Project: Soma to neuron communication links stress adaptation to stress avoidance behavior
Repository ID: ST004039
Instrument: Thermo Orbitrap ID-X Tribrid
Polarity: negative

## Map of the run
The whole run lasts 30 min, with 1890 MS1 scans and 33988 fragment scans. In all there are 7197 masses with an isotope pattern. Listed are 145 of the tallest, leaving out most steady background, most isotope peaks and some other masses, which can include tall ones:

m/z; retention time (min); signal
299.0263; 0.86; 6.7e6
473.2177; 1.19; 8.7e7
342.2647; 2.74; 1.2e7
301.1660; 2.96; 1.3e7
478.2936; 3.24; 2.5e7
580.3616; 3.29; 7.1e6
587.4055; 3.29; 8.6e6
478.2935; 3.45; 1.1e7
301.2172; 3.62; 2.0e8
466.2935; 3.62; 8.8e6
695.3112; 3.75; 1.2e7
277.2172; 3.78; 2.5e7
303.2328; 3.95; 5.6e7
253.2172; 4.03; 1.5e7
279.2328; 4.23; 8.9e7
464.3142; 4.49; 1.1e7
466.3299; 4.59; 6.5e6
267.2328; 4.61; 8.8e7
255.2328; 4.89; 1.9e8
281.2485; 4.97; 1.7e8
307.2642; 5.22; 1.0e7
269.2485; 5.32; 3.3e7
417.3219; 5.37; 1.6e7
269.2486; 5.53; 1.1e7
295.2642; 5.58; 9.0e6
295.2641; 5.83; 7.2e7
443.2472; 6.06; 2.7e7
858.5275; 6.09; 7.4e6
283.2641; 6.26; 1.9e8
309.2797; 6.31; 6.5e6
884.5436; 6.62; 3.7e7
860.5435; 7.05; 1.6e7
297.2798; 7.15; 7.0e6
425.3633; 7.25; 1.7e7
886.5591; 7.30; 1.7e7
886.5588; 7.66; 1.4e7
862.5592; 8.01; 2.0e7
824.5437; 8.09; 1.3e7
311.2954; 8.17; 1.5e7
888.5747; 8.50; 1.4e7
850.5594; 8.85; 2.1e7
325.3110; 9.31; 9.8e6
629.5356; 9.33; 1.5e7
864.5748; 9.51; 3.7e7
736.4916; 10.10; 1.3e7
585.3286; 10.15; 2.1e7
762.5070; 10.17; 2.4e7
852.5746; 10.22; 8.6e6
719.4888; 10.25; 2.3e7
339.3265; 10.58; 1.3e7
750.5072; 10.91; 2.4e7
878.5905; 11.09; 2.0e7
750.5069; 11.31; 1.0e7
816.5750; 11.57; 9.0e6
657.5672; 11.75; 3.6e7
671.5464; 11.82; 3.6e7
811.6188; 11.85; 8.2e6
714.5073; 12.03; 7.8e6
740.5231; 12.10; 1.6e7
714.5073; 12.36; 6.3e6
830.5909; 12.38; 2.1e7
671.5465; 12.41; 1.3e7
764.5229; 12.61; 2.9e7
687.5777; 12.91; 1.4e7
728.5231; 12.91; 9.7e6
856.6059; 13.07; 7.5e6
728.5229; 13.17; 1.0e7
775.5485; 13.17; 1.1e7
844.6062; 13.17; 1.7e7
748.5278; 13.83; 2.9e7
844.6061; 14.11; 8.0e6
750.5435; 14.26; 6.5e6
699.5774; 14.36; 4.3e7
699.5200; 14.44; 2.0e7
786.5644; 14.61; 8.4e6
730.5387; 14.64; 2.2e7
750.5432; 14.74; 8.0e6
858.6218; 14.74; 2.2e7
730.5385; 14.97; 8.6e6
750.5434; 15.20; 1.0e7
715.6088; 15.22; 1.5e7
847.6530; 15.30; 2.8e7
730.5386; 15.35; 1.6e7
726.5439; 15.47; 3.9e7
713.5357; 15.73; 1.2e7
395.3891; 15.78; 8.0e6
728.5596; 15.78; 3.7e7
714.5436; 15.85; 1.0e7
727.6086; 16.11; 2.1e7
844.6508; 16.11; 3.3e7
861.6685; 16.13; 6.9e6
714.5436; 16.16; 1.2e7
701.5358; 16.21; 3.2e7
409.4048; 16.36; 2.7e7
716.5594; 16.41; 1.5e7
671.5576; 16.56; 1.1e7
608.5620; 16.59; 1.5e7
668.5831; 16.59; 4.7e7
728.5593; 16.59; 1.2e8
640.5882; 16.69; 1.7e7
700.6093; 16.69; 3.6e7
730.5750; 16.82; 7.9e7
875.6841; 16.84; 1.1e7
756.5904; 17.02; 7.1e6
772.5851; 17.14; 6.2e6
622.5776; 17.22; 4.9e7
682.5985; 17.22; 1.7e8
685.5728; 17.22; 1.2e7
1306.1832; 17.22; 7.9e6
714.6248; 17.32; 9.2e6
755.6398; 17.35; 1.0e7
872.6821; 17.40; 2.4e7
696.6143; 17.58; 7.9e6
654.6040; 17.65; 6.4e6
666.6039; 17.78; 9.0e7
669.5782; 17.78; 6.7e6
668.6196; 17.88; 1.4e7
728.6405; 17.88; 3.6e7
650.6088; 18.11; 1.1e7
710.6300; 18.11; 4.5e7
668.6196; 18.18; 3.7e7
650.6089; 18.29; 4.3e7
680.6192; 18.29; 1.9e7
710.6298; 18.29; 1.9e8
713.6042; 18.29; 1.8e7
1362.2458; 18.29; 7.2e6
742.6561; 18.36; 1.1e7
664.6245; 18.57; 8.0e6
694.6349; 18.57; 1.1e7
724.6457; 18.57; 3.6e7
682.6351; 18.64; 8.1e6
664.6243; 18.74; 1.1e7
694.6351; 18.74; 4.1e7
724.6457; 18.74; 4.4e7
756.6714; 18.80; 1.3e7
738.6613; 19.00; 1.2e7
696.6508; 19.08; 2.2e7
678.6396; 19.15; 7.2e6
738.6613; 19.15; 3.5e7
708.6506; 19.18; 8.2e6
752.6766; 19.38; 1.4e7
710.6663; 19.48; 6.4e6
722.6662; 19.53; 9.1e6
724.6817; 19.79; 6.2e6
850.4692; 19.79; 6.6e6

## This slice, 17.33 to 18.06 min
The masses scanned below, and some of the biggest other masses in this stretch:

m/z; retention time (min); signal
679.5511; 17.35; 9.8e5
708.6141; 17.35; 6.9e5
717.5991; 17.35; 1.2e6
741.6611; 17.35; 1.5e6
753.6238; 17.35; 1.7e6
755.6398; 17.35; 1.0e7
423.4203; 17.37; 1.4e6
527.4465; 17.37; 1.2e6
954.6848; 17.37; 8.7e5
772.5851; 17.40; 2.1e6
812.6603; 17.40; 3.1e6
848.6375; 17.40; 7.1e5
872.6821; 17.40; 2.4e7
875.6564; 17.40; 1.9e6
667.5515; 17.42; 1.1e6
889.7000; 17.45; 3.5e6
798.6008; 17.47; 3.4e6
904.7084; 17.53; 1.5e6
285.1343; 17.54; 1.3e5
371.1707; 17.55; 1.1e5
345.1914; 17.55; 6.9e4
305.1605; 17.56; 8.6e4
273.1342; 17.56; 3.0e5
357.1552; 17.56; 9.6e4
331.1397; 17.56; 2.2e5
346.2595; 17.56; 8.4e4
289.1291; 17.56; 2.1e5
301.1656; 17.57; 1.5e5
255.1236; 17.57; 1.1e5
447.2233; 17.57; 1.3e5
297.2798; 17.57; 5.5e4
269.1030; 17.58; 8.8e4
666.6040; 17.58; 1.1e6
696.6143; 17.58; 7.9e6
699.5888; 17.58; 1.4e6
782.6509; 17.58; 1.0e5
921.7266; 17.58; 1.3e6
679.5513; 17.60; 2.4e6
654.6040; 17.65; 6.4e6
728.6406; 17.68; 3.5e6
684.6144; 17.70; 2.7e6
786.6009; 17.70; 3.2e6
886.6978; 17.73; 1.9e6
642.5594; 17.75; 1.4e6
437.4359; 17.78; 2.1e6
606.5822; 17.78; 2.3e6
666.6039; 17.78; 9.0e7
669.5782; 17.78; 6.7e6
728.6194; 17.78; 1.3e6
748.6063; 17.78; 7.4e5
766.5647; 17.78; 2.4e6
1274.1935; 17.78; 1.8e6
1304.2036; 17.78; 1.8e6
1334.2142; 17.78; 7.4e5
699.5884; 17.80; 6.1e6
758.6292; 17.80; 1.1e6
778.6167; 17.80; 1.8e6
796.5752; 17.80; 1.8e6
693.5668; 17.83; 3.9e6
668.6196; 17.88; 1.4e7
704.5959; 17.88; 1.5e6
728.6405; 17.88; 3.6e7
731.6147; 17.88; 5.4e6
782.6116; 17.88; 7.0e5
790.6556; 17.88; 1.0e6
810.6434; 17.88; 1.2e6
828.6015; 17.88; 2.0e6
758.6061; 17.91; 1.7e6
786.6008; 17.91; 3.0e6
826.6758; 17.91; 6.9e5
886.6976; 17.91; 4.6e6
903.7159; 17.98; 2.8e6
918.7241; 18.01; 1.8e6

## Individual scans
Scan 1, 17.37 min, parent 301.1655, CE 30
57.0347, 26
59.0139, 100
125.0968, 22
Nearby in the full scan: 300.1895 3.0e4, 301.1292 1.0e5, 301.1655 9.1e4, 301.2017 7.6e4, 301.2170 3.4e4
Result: The ion is C15H25O6-.
Peaks: 125.0968: C8H13O-; 59.0139: C2H3O2-; 57.0347: C3H5O-

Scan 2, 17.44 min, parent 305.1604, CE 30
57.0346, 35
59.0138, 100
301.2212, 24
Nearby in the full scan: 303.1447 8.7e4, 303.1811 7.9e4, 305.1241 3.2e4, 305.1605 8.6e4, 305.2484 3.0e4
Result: Best ion formula, uncertain: C14H25O7-.
Peaks: 59.0138: C2H3O2-; 57.0346: C3H5O-

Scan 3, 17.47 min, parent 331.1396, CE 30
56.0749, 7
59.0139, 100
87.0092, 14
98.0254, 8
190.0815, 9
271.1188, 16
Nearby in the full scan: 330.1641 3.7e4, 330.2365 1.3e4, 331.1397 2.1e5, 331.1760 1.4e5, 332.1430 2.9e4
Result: The ion is C15H23O8-.
Peaks: 271.1188: C13H19O6- (loss of C2H4O2); 87.0092: C3H3O3-; 59.0139: C2H3O2-

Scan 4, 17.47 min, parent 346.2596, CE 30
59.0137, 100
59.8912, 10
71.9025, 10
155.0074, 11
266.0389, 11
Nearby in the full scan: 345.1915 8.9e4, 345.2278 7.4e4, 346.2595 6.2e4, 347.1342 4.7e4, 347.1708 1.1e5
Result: The ion is C18H36NO5-.
Peaks: 59.0137: C2H3O2-

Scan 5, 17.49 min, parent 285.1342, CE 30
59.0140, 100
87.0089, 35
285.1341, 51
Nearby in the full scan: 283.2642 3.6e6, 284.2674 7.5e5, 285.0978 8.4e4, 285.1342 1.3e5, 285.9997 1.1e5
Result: The ion is C14H21O6-.
Peaks: 285.1341: C14H21O6- (precursor); 87.0089: C3H3O3-; 59.0140: C2H3O2-

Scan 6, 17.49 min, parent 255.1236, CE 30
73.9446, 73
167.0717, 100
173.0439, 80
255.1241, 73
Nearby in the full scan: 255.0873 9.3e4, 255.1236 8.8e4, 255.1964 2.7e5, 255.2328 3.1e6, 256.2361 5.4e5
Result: The ion is C13H19O5-. The spectrum may be mixed.

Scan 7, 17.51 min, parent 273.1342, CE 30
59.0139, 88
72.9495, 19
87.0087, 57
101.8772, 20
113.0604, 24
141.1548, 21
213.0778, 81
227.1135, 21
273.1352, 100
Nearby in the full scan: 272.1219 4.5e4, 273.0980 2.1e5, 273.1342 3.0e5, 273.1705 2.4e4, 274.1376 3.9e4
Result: The ion is C13H21O6-.
Peaks: 273.1352: C13H21O6- (precursor); 113.0604: C6H9O2-; 87.0087: C3H3O3-; 59.0139: C2H3O2-

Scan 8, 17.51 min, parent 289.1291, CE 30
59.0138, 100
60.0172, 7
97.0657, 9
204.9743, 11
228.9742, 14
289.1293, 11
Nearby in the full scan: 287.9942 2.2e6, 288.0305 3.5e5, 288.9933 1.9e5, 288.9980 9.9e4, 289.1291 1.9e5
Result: Best ion formula, uncertain: C13H21O7-. This scan alone may not settle the call. The spectrum may be mixed.
Peaks: 289.1293: C13H21O7- (precursor); 97.0657: C6H9O-; 59.0138: C2H3O2-

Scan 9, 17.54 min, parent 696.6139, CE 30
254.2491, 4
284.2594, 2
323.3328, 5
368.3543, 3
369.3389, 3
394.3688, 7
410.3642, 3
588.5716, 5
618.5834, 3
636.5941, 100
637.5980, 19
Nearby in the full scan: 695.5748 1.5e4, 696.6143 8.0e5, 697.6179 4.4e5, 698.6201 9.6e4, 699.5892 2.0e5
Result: The ion is C42H82NO6-.
Peaks: 636.5941: C40H78NO4- (loss of C2H4O2); 588.5716: C39H74NO2-; 394.3688: C25H48NO2-; 323.3328: C22H43O-; 254.2491: C16H32NO-

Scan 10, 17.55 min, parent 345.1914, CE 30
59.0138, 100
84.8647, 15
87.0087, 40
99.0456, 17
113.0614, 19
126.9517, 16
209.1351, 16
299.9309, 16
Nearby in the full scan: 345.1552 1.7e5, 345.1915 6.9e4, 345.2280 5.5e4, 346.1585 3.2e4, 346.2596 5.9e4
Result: The ion is C17H29O7-.
Peaks: 113.0614: C6H9O2-; 99.0456: C5H7O2-; 87.0087: C3H3O3-; 59.0138: C2H3O2-

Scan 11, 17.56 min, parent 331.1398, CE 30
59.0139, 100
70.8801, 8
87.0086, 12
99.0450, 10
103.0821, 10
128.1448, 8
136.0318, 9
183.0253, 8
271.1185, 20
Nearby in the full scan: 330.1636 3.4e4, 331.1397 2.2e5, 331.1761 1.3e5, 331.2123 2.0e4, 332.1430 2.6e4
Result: The ion is C15H23O8-.
Peaks: 271.1185: C13H19O6- (loss of C2H4O2); 99.0450: C5H7O2-; 87.0086: C3H3O3-; 59.0139: C2H3O2-

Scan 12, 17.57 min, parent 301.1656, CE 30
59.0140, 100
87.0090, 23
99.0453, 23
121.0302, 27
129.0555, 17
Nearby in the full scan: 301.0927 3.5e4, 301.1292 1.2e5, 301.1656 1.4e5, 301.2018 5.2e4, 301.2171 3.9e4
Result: The ion is C15H25O6-.
Peaks: 129.0555: C6H9O3-; 121.0302: C7H5O2-; 99.0453: C5H7O2-; 87.0090: C3H3O3-; 59.0140: C2H3O2-

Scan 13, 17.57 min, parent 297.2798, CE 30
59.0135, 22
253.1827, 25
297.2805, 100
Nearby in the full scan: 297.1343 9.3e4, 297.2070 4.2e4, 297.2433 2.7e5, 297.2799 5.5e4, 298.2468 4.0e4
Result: Best ion formula, uncertain: C19H37O2-. This scan alone may not settle the call. The spectrum may be mixed.

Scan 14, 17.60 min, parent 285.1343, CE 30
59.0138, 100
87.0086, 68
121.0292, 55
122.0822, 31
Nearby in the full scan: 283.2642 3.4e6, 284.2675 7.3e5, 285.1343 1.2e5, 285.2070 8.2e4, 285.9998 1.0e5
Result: Best ion formula, uncertain: C14H21O6-. The spectrum may be mixed.
Peaks: 121.0292: C7H5O2-; 87.0086: C3H3O3-; 59.0138: C2H3O2-

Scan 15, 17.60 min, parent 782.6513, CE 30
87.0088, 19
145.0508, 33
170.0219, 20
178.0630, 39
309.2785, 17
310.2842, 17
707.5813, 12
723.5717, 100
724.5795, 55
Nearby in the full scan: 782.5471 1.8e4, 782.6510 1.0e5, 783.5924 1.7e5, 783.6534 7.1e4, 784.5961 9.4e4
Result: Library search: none. No formula scored well.

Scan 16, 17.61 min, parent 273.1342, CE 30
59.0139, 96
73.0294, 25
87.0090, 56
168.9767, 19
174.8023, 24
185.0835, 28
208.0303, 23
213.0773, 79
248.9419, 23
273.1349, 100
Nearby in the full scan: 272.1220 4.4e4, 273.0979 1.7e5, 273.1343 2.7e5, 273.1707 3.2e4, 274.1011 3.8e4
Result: The ion is C13H21O6-.
Peaks: 273.1349: C13H21O6- (precursor); 213.0773: C10H13O5- (loss of C3H8O); 87.0090: C3H3O3-; 73.0294: C3H5O2-; 59.0139: C2H3O2-

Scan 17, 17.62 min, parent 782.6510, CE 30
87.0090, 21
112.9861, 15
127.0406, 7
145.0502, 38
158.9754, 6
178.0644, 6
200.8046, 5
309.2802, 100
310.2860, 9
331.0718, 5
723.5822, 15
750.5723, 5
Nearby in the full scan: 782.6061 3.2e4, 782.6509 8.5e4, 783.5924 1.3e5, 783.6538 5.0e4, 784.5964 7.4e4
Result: Best ion formula, uncertain: C46H88NO8-. Another ion of the same compound would help confirm this.
Peaks: 309.2802: C20H37O2-; 145.0502: C6H9O4-; 127.0406: C6H7O3-; 87.0090: C3H3O3-

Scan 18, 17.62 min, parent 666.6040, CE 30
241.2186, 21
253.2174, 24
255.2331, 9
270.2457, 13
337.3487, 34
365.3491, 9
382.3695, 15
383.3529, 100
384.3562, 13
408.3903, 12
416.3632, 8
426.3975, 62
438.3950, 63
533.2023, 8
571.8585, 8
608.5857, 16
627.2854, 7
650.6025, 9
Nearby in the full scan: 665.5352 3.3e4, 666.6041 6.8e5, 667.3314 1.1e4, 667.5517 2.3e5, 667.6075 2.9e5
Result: Ion C41H80NO5-, likely [M+CH3COO]- of C39H77NO3; structure open. Class: Sphingolipids. This scan alone may not settle the call.
Peaks: 438.3950: C27H52NO3-; 383.3529: C24H47O3-; 382.3695: C24H48NO2-; 255.2331: C16H31O2-; 253.2174: C16H29O2-

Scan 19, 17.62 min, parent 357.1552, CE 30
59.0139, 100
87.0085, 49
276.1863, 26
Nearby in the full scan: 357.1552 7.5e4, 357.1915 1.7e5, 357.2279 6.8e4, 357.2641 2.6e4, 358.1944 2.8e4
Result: Best ion formula, uncertain: C17H25O8-. The spectrum may be mixed.
Peaks: 87.0085: C3H3O3-; 59.0139: C2H3O2-

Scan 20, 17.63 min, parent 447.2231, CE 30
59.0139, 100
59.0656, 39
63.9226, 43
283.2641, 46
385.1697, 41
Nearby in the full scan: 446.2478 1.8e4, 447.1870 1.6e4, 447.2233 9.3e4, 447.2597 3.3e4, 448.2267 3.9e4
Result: The ion is C21H35O10-. This scan alone may not settle the call.
Peaks: 59.0139: C2H3O2-

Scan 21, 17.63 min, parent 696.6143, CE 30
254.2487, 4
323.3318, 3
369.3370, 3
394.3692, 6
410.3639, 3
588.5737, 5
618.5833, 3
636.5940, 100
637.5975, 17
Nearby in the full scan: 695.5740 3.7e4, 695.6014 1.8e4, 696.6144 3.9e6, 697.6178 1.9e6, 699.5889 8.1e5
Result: The ion is C42H82NO6-.
Peaks: 636.5940: C40H78NO4- (loss of C2H4O2); 588.5737: C39H74NO2-; 394.3692: C25H48NO2-

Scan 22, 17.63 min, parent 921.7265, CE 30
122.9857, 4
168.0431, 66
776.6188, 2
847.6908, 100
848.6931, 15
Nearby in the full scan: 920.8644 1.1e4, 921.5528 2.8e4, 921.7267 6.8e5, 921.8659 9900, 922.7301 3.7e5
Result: A weak lead: SM 43:0;O4, C48H99N2O8P, [M+CH3COO]-.
Peaks: 847.6908: C47H96N2O8P- (loss of C3H6O2); 168.0431: C4H11NO4P-

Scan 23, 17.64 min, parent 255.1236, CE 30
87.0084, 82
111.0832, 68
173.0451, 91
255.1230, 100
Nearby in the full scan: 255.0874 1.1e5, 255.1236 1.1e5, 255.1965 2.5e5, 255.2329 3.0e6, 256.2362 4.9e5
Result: Best ion formula, uncertain: C13H19O5-. The spectrum may be mixed.
Peaks: 255.1230: C13H19O5- (precursor); 173.0451: C7H9O5- (loss of C6H10); 87.0084: C3H3O3-

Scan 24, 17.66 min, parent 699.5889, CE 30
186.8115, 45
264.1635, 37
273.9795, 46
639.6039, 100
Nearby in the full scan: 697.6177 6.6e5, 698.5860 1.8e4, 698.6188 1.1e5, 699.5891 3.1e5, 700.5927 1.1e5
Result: Likely inorganic or metal-containing ion.

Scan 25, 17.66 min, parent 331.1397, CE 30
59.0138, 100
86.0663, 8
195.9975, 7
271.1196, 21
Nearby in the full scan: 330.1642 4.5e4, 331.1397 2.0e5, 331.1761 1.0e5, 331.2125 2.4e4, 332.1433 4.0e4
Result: The ion is C15H23O8-.
Peaks: 271.1196: C13H19O6- (loss of C2H4O2); 59.0138: C2H3O2-

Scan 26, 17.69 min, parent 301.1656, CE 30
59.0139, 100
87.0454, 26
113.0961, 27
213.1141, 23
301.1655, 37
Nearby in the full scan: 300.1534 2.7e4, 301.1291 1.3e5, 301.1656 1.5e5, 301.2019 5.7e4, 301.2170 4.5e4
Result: Best ion formula, uncertain: C15H25O6-. The spectrum may be mixed.
Peaks: 301.1655: C15H25O6- (precursor); 213.1141: C11H17O4- (loss of C4H8O2); 87.0454: C4H7O2-; 59.0139: C2H3O2-

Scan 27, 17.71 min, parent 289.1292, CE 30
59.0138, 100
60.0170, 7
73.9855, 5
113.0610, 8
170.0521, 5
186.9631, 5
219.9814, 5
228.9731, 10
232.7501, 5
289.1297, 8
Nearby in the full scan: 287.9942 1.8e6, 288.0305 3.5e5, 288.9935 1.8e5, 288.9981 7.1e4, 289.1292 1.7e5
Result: Best ion formula, uncertain: C13H21O7-. This scan alone may not settle the call. The spectrum may be mixed.
Peaks: 289.1297: C13H21O7- (precursor); 113.0610: C6H9O2-; 59.0138: C2H3O2-

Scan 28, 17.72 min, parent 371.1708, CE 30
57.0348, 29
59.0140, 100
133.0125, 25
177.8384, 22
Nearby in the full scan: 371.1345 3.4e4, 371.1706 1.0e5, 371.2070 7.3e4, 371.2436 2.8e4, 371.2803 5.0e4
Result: Best ion formula, uncertain: C18H27O8-. The spectrum may be mixed.
Peaks: 59.0140: C2H3O2-; 57.0348: C3H5O-

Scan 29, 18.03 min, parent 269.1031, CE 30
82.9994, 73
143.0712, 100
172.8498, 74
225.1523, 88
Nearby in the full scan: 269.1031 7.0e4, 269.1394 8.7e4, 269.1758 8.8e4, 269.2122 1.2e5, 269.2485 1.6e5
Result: Best ion formula, uncertain: C13H17O6-. This scan alone may not settle the call. The spectrum may be mixed.
Peaks: 143.0712: C7H11O3-

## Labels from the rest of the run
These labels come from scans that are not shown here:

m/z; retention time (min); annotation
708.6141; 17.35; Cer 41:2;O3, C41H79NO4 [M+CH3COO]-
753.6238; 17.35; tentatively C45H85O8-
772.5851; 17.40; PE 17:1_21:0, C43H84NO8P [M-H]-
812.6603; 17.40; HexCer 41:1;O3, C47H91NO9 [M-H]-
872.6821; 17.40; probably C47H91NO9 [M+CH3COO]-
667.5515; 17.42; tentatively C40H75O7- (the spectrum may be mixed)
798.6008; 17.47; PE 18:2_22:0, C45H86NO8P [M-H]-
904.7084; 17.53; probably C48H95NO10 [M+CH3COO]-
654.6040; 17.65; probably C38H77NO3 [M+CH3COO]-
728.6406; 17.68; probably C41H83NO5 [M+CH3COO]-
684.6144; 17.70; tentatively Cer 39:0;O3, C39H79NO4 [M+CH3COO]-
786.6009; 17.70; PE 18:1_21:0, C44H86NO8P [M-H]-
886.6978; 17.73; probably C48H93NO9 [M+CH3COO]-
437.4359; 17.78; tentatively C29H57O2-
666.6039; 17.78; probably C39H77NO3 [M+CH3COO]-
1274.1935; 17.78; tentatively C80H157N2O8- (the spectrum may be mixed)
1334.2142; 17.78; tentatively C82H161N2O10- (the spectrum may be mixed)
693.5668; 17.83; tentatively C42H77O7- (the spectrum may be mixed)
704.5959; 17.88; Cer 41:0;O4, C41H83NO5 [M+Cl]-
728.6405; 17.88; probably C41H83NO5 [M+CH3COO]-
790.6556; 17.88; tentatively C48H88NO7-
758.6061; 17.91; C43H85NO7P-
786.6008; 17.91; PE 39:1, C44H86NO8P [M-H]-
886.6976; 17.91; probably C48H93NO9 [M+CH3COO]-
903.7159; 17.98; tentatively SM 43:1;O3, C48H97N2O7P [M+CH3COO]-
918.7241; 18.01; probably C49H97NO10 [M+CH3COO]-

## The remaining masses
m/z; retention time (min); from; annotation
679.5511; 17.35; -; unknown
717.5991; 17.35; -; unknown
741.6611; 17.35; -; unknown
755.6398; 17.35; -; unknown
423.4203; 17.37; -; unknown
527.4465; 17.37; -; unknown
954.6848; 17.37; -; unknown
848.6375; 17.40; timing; probably [M+Cl]- of the molecule that gives 812.6603 (HexCer 41:1;O3)
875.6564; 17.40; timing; probably [M+NO3]- of the molecule that gives 812.6603 (HexCer 41:1;O3)
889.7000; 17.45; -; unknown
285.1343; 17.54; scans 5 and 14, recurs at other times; C14H21O6- (perhaps background, or a peak's tail)
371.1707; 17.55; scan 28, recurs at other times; tentatively C18H27O8- (the spectrum may be mixed) (perhaps background, or a peak's tail)
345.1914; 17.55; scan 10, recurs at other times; C17H29O7- (perhaps background, or a peak's tail)
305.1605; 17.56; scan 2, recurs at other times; tentatively C14H25O7- (perhaps background, or a peak's tail)
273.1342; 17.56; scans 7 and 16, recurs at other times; C13H21O6- (perhaps background, or a peak's tail)
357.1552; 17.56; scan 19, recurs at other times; tentatively C17H25O8- (the spectrum may be mixed) (perhaps background, or a peak's tail)
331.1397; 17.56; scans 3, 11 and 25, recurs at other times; C15H23O8- (perhaps background, or a peak's tail)
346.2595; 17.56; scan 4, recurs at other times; C18H36NO5- (perhaps background, or a peak's tail)
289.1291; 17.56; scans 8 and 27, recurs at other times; tentatively C13H21O7- (the spectrum may be mixed) (perhaps background, or a peak's tail)
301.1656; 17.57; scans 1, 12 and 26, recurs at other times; C15H25O6- (perhaps background, or a peak's tail)
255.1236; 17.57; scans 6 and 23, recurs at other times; probably C13H19O5- (the spectrum may be mixed) (perhaps background, or a peak's tail)
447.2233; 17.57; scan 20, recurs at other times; probably C21H35O10- (perhaps background, or a peak's tail)
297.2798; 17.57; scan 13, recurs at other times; tentatively C19H37O2- (the spectrum may be mixed) (perhaps background, or a peak's tail)
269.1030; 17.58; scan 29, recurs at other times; tentatively C13H17O6- (the spectrum may be mixed) (perhaps background, or a peak's tail)
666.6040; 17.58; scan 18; probably C39H77NO3 [M+CH3COO]-
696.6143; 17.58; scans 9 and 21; C42H82NO6-
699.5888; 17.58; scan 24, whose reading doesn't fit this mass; unknown
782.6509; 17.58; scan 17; tentatively C46H88NO8-
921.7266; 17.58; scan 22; tentatively SM 43:0;O4, C48H99N2O8P [M+CH3COO]-
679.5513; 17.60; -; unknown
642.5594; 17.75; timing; probably [M+Cl]- of the molecule that gives 666.6039 (C39H77NO3)
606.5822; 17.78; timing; probably [M-H]- of the molecule that gives 666.6039 (C39H77NO3)
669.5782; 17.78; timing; probably [M+NO3]- of the molecule that gives 666.6039 (C39H77NO3)
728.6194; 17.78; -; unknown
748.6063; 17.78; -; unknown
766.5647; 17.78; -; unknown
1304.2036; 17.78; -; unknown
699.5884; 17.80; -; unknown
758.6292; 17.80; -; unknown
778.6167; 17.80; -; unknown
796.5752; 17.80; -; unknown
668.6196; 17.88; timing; probably [M-H]- of the molecule that gives 704.5959 (Cer 41:0;O4)
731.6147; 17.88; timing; probably [M+NO3]- of the molecule that gives 704.5959 (Cer 41:0;O4)
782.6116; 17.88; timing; probably [M+CF3COO]- of the molecule that gives 704.5959 (Cer 41:0;O4)
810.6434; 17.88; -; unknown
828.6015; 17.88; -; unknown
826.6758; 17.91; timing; probably [M-H]- of the molecule that gives 886.6976 (C48H93NO9)

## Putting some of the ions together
- At 17.40 min, 3 masses probably come from one molecule, HexCer 41:1;O3 (C47H91NO9): 812.6603 [M-H]-, 848.6375 [M+Cl]- and 875.6564 [M+NO3]-.
- At 17.78 min, 4 masses probably come from one molecule, C39H77NO3: 666.6039 [M+CH3COO]-, 606.5822 [M-H]-, 642.5594 [M+Cl]- and 669.5782 [M+NO3]-.
- At 17.88 min, 4 masses probably come from one molecule, Cer 41:0;O4 (C41H83NO5): 704.5959 [M+Cl]-, 668.6196 [M-H]-, 731.6147 [M+NO3]- and 782.6116 [M+CF3COO]-.
- At 17.91 min, 2 masses probably come from one molecule, C48H93NO9: 886.6976 [M+CH3COO]- and 826.6758 [M-H]-.